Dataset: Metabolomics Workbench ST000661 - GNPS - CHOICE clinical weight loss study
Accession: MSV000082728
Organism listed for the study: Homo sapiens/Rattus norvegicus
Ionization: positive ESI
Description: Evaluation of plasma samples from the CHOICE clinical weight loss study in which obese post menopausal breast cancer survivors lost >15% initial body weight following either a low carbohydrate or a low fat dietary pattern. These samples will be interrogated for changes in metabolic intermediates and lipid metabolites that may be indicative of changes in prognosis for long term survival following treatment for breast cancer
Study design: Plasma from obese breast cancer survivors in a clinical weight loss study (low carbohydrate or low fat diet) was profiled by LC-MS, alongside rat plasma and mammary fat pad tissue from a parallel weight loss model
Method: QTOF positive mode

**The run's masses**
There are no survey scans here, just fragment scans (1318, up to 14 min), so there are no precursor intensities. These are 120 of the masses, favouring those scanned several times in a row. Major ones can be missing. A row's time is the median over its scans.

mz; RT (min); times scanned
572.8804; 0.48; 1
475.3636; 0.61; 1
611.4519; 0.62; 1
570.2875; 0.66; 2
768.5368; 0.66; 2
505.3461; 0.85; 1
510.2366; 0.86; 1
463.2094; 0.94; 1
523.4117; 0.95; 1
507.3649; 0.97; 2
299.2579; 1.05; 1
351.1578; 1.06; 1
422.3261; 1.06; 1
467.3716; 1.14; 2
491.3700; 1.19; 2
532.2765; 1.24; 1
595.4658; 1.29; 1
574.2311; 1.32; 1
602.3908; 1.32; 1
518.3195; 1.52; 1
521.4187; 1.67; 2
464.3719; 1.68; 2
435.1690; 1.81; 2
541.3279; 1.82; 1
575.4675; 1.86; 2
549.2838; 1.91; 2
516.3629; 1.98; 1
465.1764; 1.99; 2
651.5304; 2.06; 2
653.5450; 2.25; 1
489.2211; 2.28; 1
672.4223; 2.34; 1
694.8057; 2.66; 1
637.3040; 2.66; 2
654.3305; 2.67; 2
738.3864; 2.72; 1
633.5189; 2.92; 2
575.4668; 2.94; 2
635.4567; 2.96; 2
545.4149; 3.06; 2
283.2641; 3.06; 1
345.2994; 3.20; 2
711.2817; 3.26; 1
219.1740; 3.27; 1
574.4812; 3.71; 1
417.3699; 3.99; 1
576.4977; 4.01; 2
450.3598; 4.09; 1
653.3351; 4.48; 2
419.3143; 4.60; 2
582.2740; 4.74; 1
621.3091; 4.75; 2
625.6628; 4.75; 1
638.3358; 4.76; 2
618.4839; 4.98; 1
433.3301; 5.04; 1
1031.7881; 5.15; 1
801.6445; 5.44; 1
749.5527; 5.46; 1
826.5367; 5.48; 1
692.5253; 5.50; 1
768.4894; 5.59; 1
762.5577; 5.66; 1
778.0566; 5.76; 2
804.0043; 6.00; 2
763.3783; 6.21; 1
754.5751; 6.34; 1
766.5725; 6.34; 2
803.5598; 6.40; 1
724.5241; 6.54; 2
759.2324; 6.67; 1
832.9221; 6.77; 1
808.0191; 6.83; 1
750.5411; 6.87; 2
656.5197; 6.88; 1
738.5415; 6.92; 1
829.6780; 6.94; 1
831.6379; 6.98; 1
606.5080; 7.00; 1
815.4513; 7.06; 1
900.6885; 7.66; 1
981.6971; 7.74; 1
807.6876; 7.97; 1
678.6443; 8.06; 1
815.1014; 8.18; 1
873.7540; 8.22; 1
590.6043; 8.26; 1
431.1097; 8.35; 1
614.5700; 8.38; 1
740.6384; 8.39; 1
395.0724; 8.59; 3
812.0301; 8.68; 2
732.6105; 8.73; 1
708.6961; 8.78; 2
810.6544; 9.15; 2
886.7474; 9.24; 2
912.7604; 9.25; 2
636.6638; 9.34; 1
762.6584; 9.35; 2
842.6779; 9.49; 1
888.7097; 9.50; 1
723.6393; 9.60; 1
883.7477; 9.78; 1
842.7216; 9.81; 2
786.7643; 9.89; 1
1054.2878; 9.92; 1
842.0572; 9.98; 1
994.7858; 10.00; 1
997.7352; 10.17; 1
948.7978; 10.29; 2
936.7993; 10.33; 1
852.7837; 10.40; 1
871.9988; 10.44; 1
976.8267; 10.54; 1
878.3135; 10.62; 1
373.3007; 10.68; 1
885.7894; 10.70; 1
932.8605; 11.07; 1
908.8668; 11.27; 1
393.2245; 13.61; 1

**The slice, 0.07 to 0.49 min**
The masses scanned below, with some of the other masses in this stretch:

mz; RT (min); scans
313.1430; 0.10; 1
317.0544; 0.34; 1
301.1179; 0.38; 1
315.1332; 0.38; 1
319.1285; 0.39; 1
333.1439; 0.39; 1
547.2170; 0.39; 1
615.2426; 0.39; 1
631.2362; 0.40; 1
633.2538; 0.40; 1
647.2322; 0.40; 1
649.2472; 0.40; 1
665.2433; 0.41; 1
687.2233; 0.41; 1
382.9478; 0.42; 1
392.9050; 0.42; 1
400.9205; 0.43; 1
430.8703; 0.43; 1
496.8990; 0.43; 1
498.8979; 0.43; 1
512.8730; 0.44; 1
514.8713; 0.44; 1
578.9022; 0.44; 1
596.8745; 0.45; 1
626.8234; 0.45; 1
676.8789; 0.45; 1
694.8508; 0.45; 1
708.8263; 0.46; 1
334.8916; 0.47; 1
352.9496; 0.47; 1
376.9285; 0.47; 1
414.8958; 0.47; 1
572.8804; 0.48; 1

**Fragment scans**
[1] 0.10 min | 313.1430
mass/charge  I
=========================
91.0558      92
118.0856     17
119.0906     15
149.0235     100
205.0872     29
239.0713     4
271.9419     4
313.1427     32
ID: [M+H]+ of C19H20O4; a weak lead is Benzyl butyl phthalate, CCCCOC(=O)c1ccccc1C(=O)OCc1ccccc1 or something close to it. The call may need more than this one scan.
Peak assignments:
149.0235 = C8H5O3+
205.0872 = C12H13O3+
239.0713 = C15H11O3+
313.1427 = precursor

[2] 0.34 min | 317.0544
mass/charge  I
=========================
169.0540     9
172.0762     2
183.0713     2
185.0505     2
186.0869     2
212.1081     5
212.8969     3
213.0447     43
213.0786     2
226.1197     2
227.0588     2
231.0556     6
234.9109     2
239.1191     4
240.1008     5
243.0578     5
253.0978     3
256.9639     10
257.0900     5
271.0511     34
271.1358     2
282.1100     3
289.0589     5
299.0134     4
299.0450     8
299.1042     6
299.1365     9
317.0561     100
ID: Mass differences fit H2O to 299.0450, CH2O2 to 271.0511, C3H2O3 to 231.0556. Tentative formulas, best first: C10H13N4O6S+ 0.14.

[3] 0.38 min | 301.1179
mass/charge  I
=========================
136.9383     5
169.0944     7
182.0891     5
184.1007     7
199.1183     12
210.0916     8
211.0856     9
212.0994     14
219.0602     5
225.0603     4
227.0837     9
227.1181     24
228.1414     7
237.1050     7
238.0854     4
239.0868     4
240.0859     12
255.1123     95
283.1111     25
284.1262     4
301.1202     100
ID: Best ion formula, uncertain: C16H17N2O4+. May be an in-source fragment.
Peak assignments:
210.0916 = C14H12NO+
227.1181 = C14H15N2O+
255.1123 = C15H15N2O2+
301.1202 = precursor

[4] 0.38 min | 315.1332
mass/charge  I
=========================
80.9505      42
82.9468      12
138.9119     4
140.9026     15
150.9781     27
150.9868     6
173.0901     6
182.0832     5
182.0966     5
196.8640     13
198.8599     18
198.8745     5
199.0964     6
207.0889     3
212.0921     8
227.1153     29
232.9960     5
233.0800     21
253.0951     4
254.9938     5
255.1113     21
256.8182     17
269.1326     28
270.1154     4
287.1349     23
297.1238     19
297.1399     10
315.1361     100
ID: Ion C17H19N2O4+, likely [M+H]+ of C17H18N2O4; structure open.

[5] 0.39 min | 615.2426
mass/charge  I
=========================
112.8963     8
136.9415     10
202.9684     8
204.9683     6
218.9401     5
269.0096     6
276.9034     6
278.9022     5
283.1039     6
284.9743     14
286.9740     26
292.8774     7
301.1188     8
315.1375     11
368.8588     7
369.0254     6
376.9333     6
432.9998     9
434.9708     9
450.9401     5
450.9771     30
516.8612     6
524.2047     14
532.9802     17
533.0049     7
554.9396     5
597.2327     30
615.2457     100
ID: Ion C33H35N4O8+, likely [M+H]+ of C33H34N4O8; structure open.

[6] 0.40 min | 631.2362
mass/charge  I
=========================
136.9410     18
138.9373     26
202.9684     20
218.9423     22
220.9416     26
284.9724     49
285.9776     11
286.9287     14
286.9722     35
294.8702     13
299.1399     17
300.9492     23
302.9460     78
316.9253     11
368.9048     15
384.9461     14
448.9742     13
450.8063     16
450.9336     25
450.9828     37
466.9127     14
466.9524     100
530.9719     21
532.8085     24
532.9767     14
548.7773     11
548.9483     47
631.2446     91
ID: Best ion formula, uncertain: C33H35N4O9+. This scan alone may not settle the call. Some main peaks are unassigned, so the spectrum may be mixed.

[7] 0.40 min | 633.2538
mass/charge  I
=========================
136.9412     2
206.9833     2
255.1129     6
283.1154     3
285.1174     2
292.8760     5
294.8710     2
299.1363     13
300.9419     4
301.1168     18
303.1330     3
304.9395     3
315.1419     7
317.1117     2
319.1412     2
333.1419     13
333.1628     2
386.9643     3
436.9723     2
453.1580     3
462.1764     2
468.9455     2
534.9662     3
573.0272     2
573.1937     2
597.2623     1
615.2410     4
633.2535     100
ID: Best ion formula, uncertain: C33H37N4O9+. Class: Tetrapyrroles and derivatives.
Peak assignments:
255.1129 = C15H15N2O2+
283.1154 = C9H19N2O8+
299.1363 = C12H19N4O5+
301.1168 = C13H19NO7+•
303.1330 = C16H19N2O4+
315.1419 = C10H23N2O9+
319.1412 = C15H19N4O4+
333.1419 = C12H21N4O7+
462.1764 = C23H28NO9+
633.2535 = precursor

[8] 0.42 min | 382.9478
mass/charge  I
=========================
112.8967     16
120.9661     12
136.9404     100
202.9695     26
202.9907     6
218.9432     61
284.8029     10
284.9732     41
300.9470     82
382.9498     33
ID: Reads as inorganic or metal-containing ion.

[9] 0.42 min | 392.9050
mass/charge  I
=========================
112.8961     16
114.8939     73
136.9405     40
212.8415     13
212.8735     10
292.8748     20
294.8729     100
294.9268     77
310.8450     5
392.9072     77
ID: Reads as inorganic or metal-containing ion.

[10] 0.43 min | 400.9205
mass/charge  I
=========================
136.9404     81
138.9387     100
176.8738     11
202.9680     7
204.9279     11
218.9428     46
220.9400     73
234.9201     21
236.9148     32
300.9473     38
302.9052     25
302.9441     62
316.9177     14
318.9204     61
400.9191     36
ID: Reads as inorganic or metal-containing ion.

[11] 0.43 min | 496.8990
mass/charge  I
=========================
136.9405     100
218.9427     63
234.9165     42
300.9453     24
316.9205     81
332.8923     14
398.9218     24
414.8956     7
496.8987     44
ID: Reads as inorganic or metal-containing ion.

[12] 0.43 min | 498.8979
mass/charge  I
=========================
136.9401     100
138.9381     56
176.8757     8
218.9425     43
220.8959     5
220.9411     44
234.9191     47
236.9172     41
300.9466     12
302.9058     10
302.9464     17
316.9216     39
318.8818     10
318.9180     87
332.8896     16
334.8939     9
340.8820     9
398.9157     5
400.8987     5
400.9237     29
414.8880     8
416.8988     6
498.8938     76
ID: Reads as salt cluster ion.

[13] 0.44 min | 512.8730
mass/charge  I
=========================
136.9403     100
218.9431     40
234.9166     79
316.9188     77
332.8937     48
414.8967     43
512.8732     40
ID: Reads as inorganic or metal-containing ion.

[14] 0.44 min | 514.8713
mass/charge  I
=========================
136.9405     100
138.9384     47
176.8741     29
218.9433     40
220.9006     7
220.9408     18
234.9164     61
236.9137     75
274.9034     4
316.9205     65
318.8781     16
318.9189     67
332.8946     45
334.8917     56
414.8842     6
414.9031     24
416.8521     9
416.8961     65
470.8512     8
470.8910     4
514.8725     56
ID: Reads as inorganic or metal-containing ion.

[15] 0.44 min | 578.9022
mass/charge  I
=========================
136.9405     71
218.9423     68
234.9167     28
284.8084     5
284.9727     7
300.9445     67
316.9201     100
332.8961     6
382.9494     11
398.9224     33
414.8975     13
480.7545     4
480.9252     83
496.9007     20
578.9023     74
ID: Reads as inorganic or metal-containing ion.

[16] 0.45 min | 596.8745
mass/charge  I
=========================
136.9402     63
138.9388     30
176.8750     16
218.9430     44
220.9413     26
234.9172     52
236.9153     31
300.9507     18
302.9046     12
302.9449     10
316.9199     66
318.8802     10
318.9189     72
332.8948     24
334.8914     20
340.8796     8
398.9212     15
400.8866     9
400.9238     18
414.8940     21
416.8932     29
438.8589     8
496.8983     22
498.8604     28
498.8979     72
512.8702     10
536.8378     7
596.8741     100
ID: Reads as inorganic or metal-containing ion.

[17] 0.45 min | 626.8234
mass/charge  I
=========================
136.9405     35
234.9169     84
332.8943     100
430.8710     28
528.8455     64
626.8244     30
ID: Reads as inorganic or metal-containing ion.

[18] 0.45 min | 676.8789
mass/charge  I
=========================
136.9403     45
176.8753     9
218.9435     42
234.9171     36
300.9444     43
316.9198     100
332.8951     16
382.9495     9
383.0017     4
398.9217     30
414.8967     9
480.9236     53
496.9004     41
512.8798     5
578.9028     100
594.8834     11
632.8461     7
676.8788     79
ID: Reads as inorganic or metal-containing ion.

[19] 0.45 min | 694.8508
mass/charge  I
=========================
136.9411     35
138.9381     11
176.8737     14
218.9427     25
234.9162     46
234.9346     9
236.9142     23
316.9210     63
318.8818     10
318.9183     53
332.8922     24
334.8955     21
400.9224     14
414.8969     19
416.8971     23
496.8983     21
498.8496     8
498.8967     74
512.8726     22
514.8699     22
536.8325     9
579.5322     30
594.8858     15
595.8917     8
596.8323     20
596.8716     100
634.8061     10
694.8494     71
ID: Reads as inorganic or metal-containing ion.

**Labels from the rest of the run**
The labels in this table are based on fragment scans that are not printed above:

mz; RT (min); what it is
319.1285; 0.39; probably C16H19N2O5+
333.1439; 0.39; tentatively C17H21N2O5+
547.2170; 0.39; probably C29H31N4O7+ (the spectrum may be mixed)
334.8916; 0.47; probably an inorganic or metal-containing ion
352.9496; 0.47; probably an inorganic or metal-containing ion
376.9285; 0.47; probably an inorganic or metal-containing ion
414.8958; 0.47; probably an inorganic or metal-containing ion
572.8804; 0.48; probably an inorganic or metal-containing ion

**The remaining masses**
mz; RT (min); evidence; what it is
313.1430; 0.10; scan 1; tentatively Benzyl butyl phthalate or an isomer, C19H20O4 [M+H]+, usually a lab contaminant
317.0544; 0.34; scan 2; unassigned
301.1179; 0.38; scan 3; tentatively C16H17N2O4+
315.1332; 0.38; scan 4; probably C17H18N2O4 [M+H]+
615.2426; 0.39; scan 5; probably C33H34N4O8 [M+H]+
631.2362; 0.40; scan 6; tentatively C33H35N4O9+ (the spectrum may be mixed)
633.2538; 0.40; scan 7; tentatively C33H37N4O9+
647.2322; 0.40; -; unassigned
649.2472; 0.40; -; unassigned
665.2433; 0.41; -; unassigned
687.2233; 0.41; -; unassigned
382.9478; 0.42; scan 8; probably an inorganic or metal-containing ion
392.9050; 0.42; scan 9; probably an inorganic or metal-containing ion
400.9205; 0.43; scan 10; probably an inorganic or metal-containing ion
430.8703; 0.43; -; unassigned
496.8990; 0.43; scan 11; probably an inorganic or metal-containing ion
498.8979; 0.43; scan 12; probably a salt cluster ion
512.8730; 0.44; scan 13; probably an inorganic or metal-containing ion
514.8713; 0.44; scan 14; probably an inorganic or metal-containing ion
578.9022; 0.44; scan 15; probably an inorganic or metal-containing ion
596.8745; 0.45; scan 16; probably an inorganic or metal-containing ion
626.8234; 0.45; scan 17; probably an inorganic or metal-containing ion
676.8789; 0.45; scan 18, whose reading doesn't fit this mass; unassigned
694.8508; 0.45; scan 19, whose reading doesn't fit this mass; unassigned
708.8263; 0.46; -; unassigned